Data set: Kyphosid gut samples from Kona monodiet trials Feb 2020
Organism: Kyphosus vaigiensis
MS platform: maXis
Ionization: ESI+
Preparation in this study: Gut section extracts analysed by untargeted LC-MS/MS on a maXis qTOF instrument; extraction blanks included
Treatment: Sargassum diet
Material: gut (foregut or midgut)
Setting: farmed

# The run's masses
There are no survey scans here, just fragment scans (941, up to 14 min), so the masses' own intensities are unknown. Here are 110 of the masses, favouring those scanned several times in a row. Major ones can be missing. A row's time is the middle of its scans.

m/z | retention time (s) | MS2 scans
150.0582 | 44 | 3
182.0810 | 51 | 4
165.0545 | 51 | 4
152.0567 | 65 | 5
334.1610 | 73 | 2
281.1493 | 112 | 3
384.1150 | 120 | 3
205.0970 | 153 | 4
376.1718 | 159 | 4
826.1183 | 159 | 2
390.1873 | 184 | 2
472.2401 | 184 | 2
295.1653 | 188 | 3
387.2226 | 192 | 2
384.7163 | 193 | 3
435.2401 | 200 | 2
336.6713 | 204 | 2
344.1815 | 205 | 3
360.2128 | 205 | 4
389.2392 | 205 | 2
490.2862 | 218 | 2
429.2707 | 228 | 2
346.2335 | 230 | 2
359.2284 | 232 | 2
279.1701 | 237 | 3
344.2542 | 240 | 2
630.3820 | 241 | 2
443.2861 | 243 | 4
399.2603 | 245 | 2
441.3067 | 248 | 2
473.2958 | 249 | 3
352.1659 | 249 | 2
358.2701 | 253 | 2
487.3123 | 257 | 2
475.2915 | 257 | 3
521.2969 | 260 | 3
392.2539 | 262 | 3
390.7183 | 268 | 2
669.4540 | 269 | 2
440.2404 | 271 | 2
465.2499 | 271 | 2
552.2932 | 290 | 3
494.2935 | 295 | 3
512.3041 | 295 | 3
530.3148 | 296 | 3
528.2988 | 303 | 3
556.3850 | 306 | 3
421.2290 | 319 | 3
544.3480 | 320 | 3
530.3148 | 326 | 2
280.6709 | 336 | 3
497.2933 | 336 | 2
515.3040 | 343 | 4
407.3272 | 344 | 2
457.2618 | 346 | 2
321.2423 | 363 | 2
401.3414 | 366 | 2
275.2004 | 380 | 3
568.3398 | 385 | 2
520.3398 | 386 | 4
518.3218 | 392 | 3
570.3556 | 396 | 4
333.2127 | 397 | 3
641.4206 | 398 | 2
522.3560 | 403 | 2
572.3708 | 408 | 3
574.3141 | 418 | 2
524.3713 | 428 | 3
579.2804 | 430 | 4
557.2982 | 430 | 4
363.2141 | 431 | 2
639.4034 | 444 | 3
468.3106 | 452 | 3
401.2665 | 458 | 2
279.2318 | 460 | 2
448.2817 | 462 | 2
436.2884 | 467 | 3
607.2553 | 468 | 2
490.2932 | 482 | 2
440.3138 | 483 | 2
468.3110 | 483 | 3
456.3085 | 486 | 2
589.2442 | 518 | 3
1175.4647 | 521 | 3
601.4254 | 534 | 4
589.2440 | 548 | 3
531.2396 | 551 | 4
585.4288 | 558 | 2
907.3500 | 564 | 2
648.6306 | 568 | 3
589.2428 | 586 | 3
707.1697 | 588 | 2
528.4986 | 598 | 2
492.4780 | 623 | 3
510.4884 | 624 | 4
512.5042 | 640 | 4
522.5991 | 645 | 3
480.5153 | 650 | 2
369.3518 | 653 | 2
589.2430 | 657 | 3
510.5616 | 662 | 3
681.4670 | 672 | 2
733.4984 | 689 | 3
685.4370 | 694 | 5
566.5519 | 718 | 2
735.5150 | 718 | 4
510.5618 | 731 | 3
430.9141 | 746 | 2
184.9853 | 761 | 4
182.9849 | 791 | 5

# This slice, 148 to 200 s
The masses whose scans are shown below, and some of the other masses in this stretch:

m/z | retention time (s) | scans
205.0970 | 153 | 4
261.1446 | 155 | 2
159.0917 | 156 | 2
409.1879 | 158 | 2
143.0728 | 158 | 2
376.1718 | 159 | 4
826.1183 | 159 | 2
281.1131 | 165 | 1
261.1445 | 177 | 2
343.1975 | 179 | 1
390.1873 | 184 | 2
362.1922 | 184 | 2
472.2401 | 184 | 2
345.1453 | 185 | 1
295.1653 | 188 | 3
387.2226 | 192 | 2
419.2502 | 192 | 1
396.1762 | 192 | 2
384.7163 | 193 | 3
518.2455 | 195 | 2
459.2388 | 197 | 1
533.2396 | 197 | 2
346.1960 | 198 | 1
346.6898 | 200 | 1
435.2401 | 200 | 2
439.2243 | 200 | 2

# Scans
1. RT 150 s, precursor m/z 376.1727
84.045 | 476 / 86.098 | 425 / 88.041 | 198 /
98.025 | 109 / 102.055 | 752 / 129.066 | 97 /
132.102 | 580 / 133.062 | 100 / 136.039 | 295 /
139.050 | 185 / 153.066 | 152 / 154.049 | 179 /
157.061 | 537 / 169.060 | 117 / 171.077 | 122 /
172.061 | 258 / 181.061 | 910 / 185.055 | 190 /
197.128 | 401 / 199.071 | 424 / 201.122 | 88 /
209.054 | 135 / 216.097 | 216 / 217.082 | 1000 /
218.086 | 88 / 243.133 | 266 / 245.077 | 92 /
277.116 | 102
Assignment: Likely formula C15H25N3O8 ([M+H]+, ion C15H26N3O8+). Estimated probability 0.96. Likely class: Polypeptides.
Structure candidates for C15H25N3O8 [M+H]+, most likely first:
Asp-Glu-Leu, CC(C)CC(NC(=O)C(CCC(=O)O)NC(=O)C(N)CC(=O)O)C(=O)O 0.10
Asp-Glu-Ile, CCC(C)C(NC(=O)C(CCC(=O)O)NC(=O)C(N)CC(=O)O)C(=O)O 0.07
Glu-Asp-Ile, CCC(C)C(NC(=O)C(CC(=O)O)NC(=O)C(N)CCC(=O)O)C(=O)O 0.04
none of these 0.79
Annotated peaks:
84.045 C4H6NO+
102.055 C4H8NO2+
129.066 C5H9N2O2+
132.102 C6H14NO2+
136.039 C7H6NO2+
139.050 C6H7N2O2+
153.066 C7H9N2O2+
157.061 C6H9N2O3+
169.060 C7H9N2O3+
171.077 C7H11N2O3+
172.061 C7H10NO4+
181.061 C8H9N2O3+ (C7H17NO5 lost)
185.055 C7H9N2O4+ (C8H17NO4 lost)
197.128 C10H17N2O2+ (C5H9NO6 lost)
199.071 C8H11N2O4+ (C7H15NO4 lost)
216.097 C8H14N3O4+ (C7H12O4 lost)
217.082 C8H13N2O5+ (C7H13NO3 lost)
245.077 C9H13N2O6+ (C6H13NO2 lost)

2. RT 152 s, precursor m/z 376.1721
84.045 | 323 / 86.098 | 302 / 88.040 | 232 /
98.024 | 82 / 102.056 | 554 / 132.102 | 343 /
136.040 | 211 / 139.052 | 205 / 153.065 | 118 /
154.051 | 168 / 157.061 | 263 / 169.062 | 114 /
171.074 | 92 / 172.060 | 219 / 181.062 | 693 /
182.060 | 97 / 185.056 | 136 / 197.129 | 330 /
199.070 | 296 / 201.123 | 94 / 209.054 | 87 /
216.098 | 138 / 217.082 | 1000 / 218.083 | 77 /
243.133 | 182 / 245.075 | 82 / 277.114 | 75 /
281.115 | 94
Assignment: Likely formula C15H25N3O8 ([M+H]+, ion C15H26N3O8+). Estimated probability 0.95. Likely class: Polypeptides.
Structure candidates for C15H25N3O8 [M+H]+, most likely first:
Asp-Glu-Leu, CC(C)CC(NC(=O)C(CCC(=O)O)NC(=O)C(N)CC(=O)O)C(=O)O 0.10
Asp-Glu-Ile, CCC(C)C(NC(=O)C(CCC(=O)O)NC(=O)C(N)CC(=O)O)C(=O)O 0.07
Glu-Asp-Ile, CCC(C)C(NC(=O)C(CC(=O)O)NC(=O)C(N)CCC(=O)O)C(=O)O 0.04
none of these 0.79
Annotated peaks:
84.045 C4H6NO+
88.040 C3H6NO2+
98.024 C4H4NO2+
102.056 C4H8NO2+
132.102 C6H14NO2+
136.040 C7H6NO2+
153.065 C7H9N2O2+
154.051 C7H8NO3+
157.061 C6H9N2O3+
169.062 C7H9N2O3+
172.060 C7H10NO4+
181.062 C8H9N2O3+ (C7H17NO5 lost)
182.060 C12H8NO+
185.056 C7H9N2O4+ (C8H17NO4 lost)
197.129 C10H17N2O2+ (C5H9NO6 lost)
201.123 C9H17N2O3+ (C6H9NO5 lost)
216.098 C8H14N3O4+ (C7H12O4 lost)
217.082 C8H13N2O5+ (C7H13NO3 lost)

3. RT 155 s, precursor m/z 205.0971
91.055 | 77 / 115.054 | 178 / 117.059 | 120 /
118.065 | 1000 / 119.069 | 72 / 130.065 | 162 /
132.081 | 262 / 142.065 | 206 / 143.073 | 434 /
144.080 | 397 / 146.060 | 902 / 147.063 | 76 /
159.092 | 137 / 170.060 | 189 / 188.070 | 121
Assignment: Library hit: Tryptophan; C11H12N2O2; [M+H]+; NC(Cc1c[nH]c2ccccc12)C(=O)O. Compound class: Organoheterocyclic compounds > Indoles and derivatives.
Annotated peaks:
91.055 C7H7+ (C4H6N2O2 lost)
115.054 C9H7+ (C2H6N2O2 lost)
118.065 C8H8N+ (*c1c[nH]c2ccccc12)
130.065 C9H8N+ indolylmethyl (quinolinium)
132.081 C9H10N+ (*Cc1c[nH]c2ccccc12)
142.065 C10H8N+ (CH5NO2 lost)
143.073 C10H9N+•
144.080 C10H10N+ (CH3NO2 lost)
146.060 C9H8NO+ (C2H5NO lost)
159.092 C10H11N2+ tryptophan immonium
170.060 C11H8NO+ (H2O + NH3 lost)
188.070 C11H10NO2+ (NH3 lost)

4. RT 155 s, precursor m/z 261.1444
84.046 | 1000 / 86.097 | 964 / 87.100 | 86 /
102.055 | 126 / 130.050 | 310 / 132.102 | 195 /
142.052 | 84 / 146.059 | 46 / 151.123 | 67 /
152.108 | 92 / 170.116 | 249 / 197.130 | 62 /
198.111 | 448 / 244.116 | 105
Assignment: Tentative composition C11H21N2O5+. The call may need more than this one scan.

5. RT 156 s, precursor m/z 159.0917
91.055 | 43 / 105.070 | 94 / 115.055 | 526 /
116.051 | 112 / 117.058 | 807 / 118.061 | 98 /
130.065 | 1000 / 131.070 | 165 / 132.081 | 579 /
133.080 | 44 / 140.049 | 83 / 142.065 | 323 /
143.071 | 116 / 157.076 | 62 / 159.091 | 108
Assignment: Likely formula C10H10N2 ([M+H]+, ion C10H11N2+). Estimated probability 0.94. Likely class: Indoles and derivatives.
Structure candidates for C10H10N2 [M+H]+, most likely first:
1,2,3,4-tetrahydropyrrolo[2,3-b]indole, c1ccc2c3c([nH]c2c1)NCC3 0.39
3-(aziridin-2-yl)-1H-indole, c1ccc2c(C3CN3)c[nH]c2c1 0.10
2-(1H-indol-3-yl)ethanimine, N=CCc1c[nH]c2ccccc12 0.06
none of these 0.45
Annotated peaks:
91.055 C7H7+ (C3H4N2 lost)
105.070 C8H9+ (C2H2N2 lost)
115.055 C9H7+ (CH4N2 lost)
117.058 C8H7N+•
130.065 C9H8N+ (CH3N lost)
132.081 C9H10N+ (HCN lost)
142.065 C10H8N+ (NH3 lost)
159.091 precursor

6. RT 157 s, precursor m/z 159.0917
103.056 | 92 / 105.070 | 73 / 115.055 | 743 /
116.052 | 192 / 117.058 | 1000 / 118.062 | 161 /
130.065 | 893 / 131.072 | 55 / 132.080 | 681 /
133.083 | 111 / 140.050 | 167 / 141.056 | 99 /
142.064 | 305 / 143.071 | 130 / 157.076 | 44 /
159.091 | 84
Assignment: Tentative composition C10H11N2+. The call may need more than this one scan. Estimated probability 0.75.
Structure candidates for C10H10N2 [M+H]+, most likely first:
Nicotyrine, Cn1cccc1-c1cccnc1 0.08
1,5-Naphthalenediamine, Nc1cccc2c(N)cccc12 0.04
2-methyl-8-quinolinamine, Cc1ccc2cccc(N)c2n1 0.03
none of these 0.85
Annotated peaks:
105.070 C8H9+ (C2H2N2 lost)
115.055 C9H7+ (CH4N2 lost)
117.058 C8H7N+•
130.065 C9H8N+ (CH3N lost)
132.080 C9H10N+ (HCN lost)
142.064 C10H8N+ (NH3 lost)
159.091 precursor

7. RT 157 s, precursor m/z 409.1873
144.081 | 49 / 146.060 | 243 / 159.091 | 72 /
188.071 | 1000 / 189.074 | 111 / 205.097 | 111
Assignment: Elutes with scan 3, and the two masses fit one molecule, C11H12N2O2, as [M+H]+ there and [2M+H]+ here. That would make the ion C22H25N4O4+.
Annotated peaks:
144.081 C10H10N+
146.060 C9H8NO+
159.091 C10H11N2+
188.071 C11H10NO2+
205.097 C11H13N2O2+

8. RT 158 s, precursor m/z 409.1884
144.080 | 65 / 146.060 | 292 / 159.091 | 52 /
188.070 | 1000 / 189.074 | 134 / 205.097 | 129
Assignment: Appears at about the same time as scan 3, and together they fit one molecule, C11H12N2O2, as [M+H]+ there and [2M+H]+ here. That would make the ion C22H25N4O4+.
Annotated peaks:
144.080 C10H10N+
146.060 C9H8NO+
159.091 C10H11N2+
188.070 C11H10NO2+
205.097 C11H13N2O2+

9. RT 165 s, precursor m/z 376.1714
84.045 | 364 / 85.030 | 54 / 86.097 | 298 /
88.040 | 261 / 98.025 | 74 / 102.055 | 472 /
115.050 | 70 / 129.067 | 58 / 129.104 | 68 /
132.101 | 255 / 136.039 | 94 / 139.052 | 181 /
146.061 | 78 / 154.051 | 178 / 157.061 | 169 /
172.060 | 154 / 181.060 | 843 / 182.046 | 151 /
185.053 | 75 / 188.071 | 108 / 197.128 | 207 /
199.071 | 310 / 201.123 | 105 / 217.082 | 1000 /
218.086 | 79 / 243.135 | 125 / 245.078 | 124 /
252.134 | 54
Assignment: Likely formula C15H25N3O8 ([M+H]+, ion C15H26N3O8+). Estimated probability 0.97. Likely class: Polypeptides.
Structure candidates for C15H25N3O8 [M+H]+, most likely first:
Asp-Glu-Leu, CC(C)CC(NC(=O)C(CCC(=O)O)NC(=O)C(N)CC(=O)O)C(=O)O 0.10
Asp-Glu-Ile, CCC(C)C(NC(=O)C(CCC(=O)O)NC(=O)C(N)CC(=O)O)C(=O)O 0.07
Glu-Asp-Ile, CCC(C)C(NC(=O)C(CC(=O)O)NC(=O)C(N)CCC(=O)O)C(=O)O 0.04
none of these 0.79
Annotated peaks:
84.045 C4H6NO+
86.097 C5H12N+
88.040 C3H6NO2+
102.055 C4H8NO2+
115.050 C4H7N2O2+
129.067 C5H9N2O2+
136.039 C7H6NO2+
146.061 C9H8NO+
154.051 C7H8NO3+
157.061 C6H9N2O3+
172.060 C7H10NO4+
181.060 C8H9N2O3+ (C7H17NO5 lost)
188.071 C11H10NO2+
197.128 C10H17N2O2+ (C5H9NO6 lost)
199.071 C8H11N2O4+ (C7H15NO4 lost)
201.123 C9H17N2O3+ (C6H9NO5 lost)
217.082 C8H13N2O5+ (C7H13NO3 lost)
243.135 C11H19N2O4+ (C4H7NO4 lost)
245.078 C9H13N2O6+ (C6H13NO2 lost)
252.134 C12H18N3O3+ (C3H8O5 lost)

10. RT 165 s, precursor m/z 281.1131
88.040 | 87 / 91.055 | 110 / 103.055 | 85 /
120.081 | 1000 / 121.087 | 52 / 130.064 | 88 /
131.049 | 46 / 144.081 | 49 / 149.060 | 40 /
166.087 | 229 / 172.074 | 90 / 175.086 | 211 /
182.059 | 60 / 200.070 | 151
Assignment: Likely formula C13H16N2O5 ([M+H]+, ion C13H17N2O5+). This scan alone may not settle the call. Estimated probability 0.93.
Structure candidates for C13H16N2O5 [M+H]+, most likely first:
beta-aspartyl-phenylalanine, NC(CC(=O)NC(Cc1ccccc1)C(=O)O)C(=O)O 0.48
Asp-Phe, NC(CC(=O)O)C(=O)NC(Cc1ccccc1)C(=O)O 0.05
none of these 0.47
Annotated peaks:
88.040 C3H6NO2+ (C10H11NO3 lost)
91.055 C7H7+ (C6H10N2O5 lost)
103.055 C8H7+ (C5H10N2O5 lost)
120.081 C8H10N+ (C5H7NO5 lost)
130.064 C9H8N+ (C4H9NO5 lost)
131.049 C9H7O+ (C4H10N2O4 lost)
144.081 C10H10N+ (C3H7NO5 lost)
149.060 C9H9O2+ (C4H8N2O3 lost)
166.087 C9H12NO2+ (C4H5NO3 lost)

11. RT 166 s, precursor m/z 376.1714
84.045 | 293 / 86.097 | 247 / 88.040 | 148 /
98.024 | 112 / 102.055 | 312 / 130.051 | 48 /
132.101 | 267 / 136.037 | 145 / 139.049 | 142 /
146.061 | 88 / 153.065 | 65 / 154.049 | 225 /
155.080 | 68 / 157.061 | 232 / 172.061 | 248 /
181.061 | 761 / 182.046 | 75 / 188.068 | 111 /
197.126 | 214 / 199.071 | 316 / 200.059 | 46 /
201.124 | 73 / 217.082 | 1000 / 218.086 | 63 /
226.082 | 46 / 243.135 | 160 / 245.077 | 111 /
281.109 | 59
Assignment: Likely formula C15H25N3O8 ([M+H]+, ion C15H26N3O8+). Estimated probability 0.97. Likely class: Polypeptides.
Structure candidates for C15H25N3O8 [M+H]+, most likely first:
Asp-Glu-Leu, CC(C)CC(NC(=O)C(CCC(=O)O)NC(=O)C(N)CC(=O)O)C(=O)O 0.10
Asp-Glu-Ile, CCC(C)C(NC(=O)C(CCC(=O)O)NC(=O)C(N)CC(=O)O)C(=O)O 0.07
Glu-Asp-Ile, CCC(C)C(NC(=O)C(CC(=O)O)NC(=O)C(N)CCC(=O)O)C(=O)O 0.04
none of these 0.79
Annotated peaks:
84.045 C4H6NO+
86.097 C5H12N+
88.040 C3H6NO2+
98.024 C4H4NO2+
102.055 C4H8NO2+
130.051 C5H8NO3+
132.101 C6H14NO2+
146.061 C9H8NO+
157.061 C6H9N2O3+
172.061 C7H10NO4+
181.061 C8H9N2O3+ (C7H17NO5 lost)
182.046 C8H8NO4+ (C7H18N2O4 lost)
199.071 C8H11N2O4+ (C7H15NO4 lost)
201.124 C9H17N2O3+ (C6H9NO5 lost)
217.082 C8H13N2O5+ (C7H13NO3 lost)
226.082 C9H12N3O4+ (C6H14O4 lost)
243.135 C11H19N2O4+ (C4H7NO4 lost)
245.077 C9H13N2O6+ (C6H13NO2 lost)

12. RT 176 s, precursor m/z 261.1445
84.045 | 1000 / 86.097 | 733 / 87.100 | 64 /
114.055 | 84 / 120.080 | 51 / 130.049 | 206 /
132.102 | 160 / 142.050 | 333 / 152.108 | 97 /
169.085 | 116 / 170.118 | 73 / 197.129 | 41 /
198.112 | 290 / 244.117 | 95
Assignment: gamma-Glutamylleucine, CC(C)CC(NC(=O)CCC(N)C(=O)O)C(=O)O or a close isomer (C11H20N2O5, [M+H]+). Estimated probability 0.91. Likely class: Carboxylic acids and derivatives.
Structure candidates for C11H20N2O5 [M+H]+, most likely first:
gamma-Glutamylleucine, CC(C)CC(NC(=O)CCC(N)C(=O)O)C(=O)O 0.48
gamma-Glu-Ile, CCC(C)C(NC(=O)CCC(N)C(=O)O)C(=O)O 0.05
CC(C)CC(NC(CCC(N)=O)C(=O)O)C(=O)O 0.04
Glu-Leu, CC(C)CC(NC(=O)C(N)CCC(=O)O)C(=O)O 0.03
none of these 0.40
Annotated peaks:
84.045 C4H6NO+ (C7H15NO4 lost)
86.097 C5H12N+ (C6H9NO5 lost)
114.055 C5H8NO2+ (C6H13NO3 lost)
120.080 C8H10N+
130.049 C5H8NO3+ (C6H13NO2 lost)
132.102 C6H14NO2+ (C5H7NO3 lost)
142.050 C6H8NO3+ (C5H13NO2 lost)
152.108 C9H14NO+ (C2H7NO4 lost)
169.085 C9H13O3+ (C2H8N2O2 lost)
170.118 C9H16NO2+ (C2H5NO3 lost)
197.129 C10H17N2O2+ (CH2O2 + H2O lost)
198.112 C10H16NO3+ (CH5NO2 lost)
244.117 C11H18NO5+ (NH3 lost)

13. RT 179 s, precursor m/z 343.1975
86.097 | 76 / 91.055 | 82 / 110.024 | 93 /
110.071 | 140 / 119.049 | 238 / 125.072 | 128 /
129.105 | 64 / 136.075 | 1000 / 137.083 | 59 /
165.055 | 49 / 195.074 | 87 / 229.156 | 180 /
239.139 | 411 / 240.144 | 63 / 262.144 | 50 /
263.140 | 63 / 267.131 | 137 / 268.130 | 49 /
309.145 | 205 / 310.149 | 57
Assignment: Likely formula C15H26N4O5 ([M+H]+, ion C15H27N4O5+). This scan alone may not settle the call. Estimated probability 0.88.
Annotated peaks:
86.097 C5H12N+
110.024 C5H4NO2+
110.071 C5H8N3+
119.049 C8H7O+
125.072 C6H9N2O+
136.075 C8H10NO+
137.083 C6H9N4+
165.055 C9H9O3+ (C6H18N4O2 lost)
239.139 C12H19N2O3+ (C3H8N2O2 lost)

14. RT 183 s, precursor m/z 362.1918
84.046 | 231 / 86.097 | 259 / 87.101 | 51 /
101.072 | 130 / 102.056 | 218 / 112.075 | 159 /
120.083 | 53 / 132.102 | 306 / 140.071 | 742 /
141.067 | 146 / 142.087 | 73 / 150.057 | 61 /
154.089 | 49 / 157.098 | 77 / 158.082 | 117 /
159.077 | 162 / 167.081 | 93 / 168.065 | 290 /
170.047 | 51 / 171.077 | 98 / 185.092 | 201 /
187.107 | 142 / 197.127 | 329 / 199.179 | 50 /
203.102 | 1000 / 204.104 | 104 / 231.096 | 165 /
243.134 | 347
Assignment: Likely formula C15H27N3O7 ([M+H]+, ion C15H28N3O7+). Estimated probability 0.95.
Structure candidates for C15H27N3O7 [M+H]+, most likely first:
Thr-Glu-Leu, CC(C)CC(NC(=O)C(CCC(=O)O)NC(=O)C(N)C(C)O)C(=O)O 0.16
Thr-Glu-Ile, CCC(C)C(NC(=O)C(CCC(=O)O)NC(=O)C(N)C(C)O)C(=O)O 0.14
none of these 0.70
Annotated peaks:
86.097 C5H12N+
102.056 C4H8NO2+
112.075 C6H10NO+
132.102 C6H14NO2+
140.071 C7H10NO2+
141.067 C6H9N2O2+
157.098 C7H13N2O2+
158.082 C7H12NO3+
159.077 C6H11N2O3+
167.081 C8H11N2O2+ (C7H17NO5 lost)
171.077 C7H11N2O3+ (C8H17NO4 lost)
185.092 C8H13N2O3+ (C7H15NO4 lost)
187.107 C8H15N2O3+ (C7H13NO4 lost)
203.102 C8H15N2O4+ (C7H13NO3 lost)
243.134 C11H19N2O4+ (C4H9NO3 lost)

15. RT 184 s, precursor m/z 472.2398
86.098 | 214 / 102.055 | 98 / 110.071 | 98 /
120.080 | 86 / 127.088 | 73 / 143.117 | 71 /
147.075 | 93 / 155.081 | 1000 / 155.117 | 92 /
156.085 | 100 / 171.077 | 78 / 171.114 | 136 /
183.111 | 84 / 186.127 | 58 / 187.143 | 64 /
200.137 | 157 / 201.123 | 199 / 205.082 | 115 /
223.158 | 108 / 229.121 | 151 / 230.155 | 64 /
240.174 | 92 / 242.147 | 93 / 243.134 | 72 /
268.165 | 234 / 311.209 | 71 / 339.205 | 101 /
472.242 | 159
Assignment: Likely formula C20H33N5O8 ([M+H]+, ion C20H34N5O8+). Estimated probability 0.91. Likely class: Polypeptides.
Annotated peaks:
102.055 C4H8NO2+
110.071 C5H8N3+
120.080 C8H10N+
127.088 C6H11N2O+
155.081 C7H11N2O2+
171.077 C7H11N2O3+
186.127 C13H16N+
201.123 C9H17N2O3+
205.082 C7H13N2O5+
229.121 C13H15N3O+•
243.134 C11H19N2O4+
268.165 C13H22N3O3+
311.209 C15H27N4O3+ (C5H7NO5 lost)
472.242 precursor

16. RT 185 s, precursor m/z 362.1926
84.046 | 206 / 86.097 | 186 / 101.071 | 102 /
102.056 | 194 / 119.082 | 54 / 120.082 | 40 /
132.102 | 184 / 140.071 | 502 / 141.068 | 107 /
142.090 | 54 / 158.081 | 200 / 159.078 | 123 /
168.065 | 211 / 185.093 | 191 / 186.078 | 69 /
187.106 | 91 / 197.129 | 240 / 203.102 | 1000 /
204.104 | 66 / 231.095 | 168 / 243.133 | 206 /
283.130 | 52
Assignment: Likely formula C15H27N3O7 ([M+H]+, ion C15H28N3O7+). Estimated probability 0.95.
Structure candidates for C15H27N3O7 [M+H]+, most likely first:
Thr-Glu-Leu, CC(C)CC(NC(=O)C(CCC(=O)O)NC(=O)C(N)C(C)O)C(=O)O 0.16
Thr-Glu-Ile, CCC(C)C(NC(=O)C(CCC(=O)O)NC(=O)C(N)C(C)O)C(=O)O 0.14
none of these 0.70
Annotated peaks:
86.097 C5H12N+
101.071 C4H9N2O+
102.056 C4H8NO2+
119.082 C4H11N2O2+
120.082 C8H10N+
132.102 C6H14NO2+
140.071 C7H10NO2+
158.081 C7H12NO3+
159.078 C9H9N3+•
168.065 C8H10NO3+ (C7H18N2O4 lost)
197.129 C10H17N2O2+ (C5H11NO5 lost)
203.102 C8H15N2O4+ (C7H13NO3 lost)
283.130 C13H19N2O5+

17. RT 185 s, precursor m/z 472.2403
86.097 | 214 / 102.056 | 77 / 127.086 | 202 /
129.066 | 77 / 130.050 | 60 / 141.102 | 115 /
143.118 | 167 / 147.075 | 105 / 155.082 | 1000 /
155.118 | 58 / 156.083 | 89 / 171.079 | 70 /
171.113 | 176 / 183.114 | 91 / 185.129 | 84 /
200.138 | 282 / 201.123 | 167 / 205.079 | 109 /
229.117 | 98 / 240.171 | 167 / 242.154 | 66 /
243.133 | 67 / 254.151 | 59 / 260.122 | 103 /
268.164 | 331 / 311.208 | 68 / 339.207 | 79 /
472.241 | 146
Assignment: Likely formula C20H33N5O8 ([M+H]+, ion C20H34N5O8+). Estimated probability 0.92. Likely class: Polypeptides.
Annotated peaks:
86.097 C5H12N+
127.086 C6H11N2O+
129.066 C5H9N2O2+
130.050 C5H8NO3+
141.102 C7H13N2O+
143.118 C7H15N2O+
155.082 C7H11N2O2+
155.118 C8H15N2O+
171.113 C8H15N2O2+
183.114 C9H15N2O2+
185.129 C9H17N2O2+
201.123 C9H17N2O3+
240.171 C12H22N3O2+
242.154 C16H20NO+
243.133 C11H19N2O4+
311.208 C15H27N4O3+ (C5H7NO5 lost)
472.241 precursor

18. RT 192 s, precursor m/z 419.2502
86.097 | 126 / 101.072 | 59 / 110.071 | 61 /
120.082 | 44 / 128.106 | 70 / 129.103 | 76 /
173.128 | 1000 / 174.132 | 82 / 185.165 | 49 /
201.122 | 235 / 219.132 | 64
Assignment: Likely formula C18H34N4O7 ([M+H]+, ion C18H35N4O7+). Estimated probability 0.92. Likely class: Polypeptides.
Structure candidates for C18H34N4O7 [M+H]+, most likely first:
CC(C)CC(NC(=O)C(CO)NC(=O)C(CC(C)C)NC(=O)C(N)CO)C(=O)O (in silico) 0.04
CCC(C)C(NC(=O)C(N)CO)C(=O)NC(CO)C(=O)NC(CC(C)C)C(=O)O (in silico) 0.03
CCC(C)C(NC(=O)C(CO)NC(=O)C(NC(=O)C(N)CO)C(C)CC)C(=O)O (in silico) 0.03
none of these 0.90
Annotated peaks:
86.097 C5H12N+
101.072 C4H9N2O+
110.071 C5H8N3+
120.082 C8H10N+
128.106 C7H14NO+
129.103 C6H13N2O+
173.128 C8H17N2O2+
185.165 C10H21N2O+

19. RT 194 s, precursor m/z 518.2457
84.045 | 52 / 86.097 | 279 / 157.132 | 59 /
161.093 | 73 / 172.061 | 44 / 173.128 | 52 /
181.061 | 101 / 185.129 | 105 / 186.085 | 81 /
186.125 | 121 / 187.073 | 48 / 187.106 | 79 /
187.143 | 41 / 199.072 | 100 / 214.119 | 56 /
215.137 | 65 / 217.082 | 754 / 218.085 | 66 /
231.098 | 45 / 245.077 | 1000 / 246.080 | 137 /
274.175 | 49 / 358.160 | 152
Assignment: Likely formula C21H35N5O10 ([M+H]+, ion C21H36N5O10+). Estimated probability 0.91.
Structure candidates for C21H35N5O10 [M+H]+, most likely first:
CC(C)CC(NC(=O)C(CCC(=O)O)NC(=O)C(N)CC(=O)O)C(=O)NC(C)C(=O)NC(C)C(=O)O (in silico) 0.07
CCC(C)C(NC(=O)C(CCC(=O)O)NC(=O)C(N)CC(=O)O)C(=O)NC(C)C(=O)NC(C)C(=O)O (in silico) 0.03
none of these 0.90
Annotated peaks:
84.045 C4H6NO+
86.097 C5H12N+
161.093 C6H13N2O3+
173.128 C8H17N2O2+
181.061 C8H9N2O3+
185.129 C9H17N2O2+
199.072 C8H11N2O4+
214.119 C9H16N3O3+
217.082 C8H13N2O5+
231.098 C9H15N2O5+
245.077 C9H13N2O6+
358.160 C15H24N3O7+ (C6H12N2O3 lost)

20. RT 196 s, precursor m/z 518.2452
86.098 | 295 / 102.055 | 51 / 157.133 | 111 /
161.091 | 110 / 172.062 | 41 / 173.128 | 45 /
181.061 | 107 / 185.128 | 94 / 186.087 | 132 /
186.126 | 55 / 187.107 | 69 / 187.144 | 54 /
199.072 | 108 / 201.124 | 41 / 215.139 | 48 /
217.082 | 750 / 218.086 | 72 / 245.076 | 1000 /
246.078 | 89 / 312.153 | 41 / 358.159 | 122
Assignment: Likely formula C21H35N5O10 ([M+H]+, ion C21H36N5O10+). Estimated probability 0.92.
Structure candidates for C21H35N5O10 [M+H]+, most likely first:
CC(C)CC(NC(=O)C(CCC(=O)O)NC(=O)C(N)CC(=O)O)C(=O)NC(C)C(=O)NC(C)C(=O)O (in silico) 0.07
CCC(C)C(NC(=O)C(CCC(=O)O)NC(=O)C(N)CC(=O)O)C(=O)NC(C)C(=O)NC(C)C(=O)O (in silico) 0.03
none of these 0.90
Annotated peaks:
102.055 C4H8NO2+
157.133 C8H17N2O+
161.091 C6H13N2O3+
172.062 C8H6N5+
173.128 C8H17N2O2+
181.061 C8H9N2O3+
185.128 C9H17N2O2+
186.087 C7H12N3O3+
187.107 C8H15N2O3+
187.144 C9H19N2O2+
199.072 C8H11N2O4+
201.124 C9H17N2O3+
215.139 C10H19N2O3+
217.082 C8H13N2O5+
245.076 C9H13N2O6+

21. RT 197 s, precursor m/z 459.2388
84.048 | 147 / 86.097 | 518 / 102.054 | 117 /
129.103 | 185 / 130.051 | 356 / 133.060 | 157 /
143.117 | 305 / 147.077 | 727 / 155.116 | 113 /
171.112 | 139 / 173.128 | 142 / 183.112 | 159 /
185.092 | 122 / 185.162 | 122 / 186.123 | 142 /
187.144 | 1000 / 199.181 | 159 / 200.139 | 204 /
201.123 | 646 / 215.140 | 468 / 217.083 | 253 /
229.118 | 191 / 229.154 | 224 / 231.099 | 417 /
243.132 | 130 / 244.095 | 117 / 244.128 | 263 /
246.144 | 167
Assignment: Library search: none. Formula: undetermined. By mass alone: 147.077 C5H11N2O3+, 102.054 C4H8NO2+.

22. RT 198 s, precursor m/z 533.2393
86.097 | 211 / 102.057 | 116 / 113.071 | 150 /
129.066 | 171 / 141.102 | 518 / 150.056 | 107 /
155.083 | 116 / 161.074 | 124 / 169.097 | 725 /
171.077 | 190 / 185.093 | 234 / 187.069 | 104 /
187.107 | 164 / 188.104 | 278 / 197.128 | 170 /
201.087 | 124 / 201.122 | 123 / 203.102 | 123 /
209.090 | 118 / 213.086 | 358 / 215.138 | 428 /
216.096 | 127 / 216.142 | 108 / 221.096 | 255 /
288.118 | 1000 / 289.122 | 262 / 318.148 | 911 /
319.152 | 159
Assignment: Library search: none. Formula: undetermined. By mass alone: 171.077 C7H11N2O3+, 141.102 C7H13N2O+, 129.066 C5H9N2O2+, 113.071 C5H9N2O+.

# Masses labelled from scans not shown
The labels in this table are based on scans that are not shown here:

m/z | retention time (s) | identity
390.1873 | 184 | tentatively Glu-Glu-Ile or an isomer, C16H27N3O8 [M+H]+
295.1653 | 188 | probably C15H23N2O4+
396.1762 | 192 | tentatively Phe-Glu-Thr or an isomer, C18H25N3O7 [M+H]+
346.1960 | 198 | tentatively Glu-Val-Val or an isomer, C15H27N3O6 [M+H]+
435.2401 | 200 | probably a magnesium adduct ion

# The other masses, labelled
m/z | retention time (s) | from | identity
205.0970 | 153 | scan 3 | putatively Tryptophan, C11H12N2O2 [M+H]+
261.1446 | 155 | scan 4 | tentatively C11H21N2O5+
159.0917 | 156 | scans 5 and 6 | probably C10H10N2 [M+H]+
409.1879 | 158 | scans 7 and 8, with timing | probably [2M+H]+ of the molecule that gives 205.0970 (putatively Tryptophan)
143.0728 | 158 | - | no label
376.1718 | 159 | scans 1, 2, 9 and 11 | probably C15H25N3O8 [M+H]+
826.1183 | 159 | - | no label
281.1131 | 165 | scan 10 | probably C13H16N2O5 [M+H]+
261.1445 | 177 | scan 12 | gamma-Glutamylleucine or an isomer, C11H20N2O5 [M+H]+
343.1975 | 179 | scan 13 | probably C15H26N4O5 [M+H]+
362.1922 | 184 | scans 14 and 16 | probably C15H27N3O7 [M+H]+
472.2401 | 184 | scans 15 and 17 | probably C20H33N5O8 [M+H]+
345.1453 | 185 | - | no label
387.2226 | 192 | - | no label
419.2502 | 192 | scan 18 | probably C18H34N4O7 [M+H]+
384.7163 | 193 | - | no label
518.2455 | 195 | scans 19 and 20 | probably C21H35N5O10 [M+H]+
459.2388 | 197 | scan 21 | no label
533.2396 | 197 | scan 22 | no label
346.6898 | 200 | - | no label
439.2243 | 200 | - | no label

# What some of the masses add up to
- At 153 s, 2 masses probably come from one molecule, putatively Tryptophan (C11H12N2O2): 205.0970 [M+H]+ and 409.1879 [2M+H]+.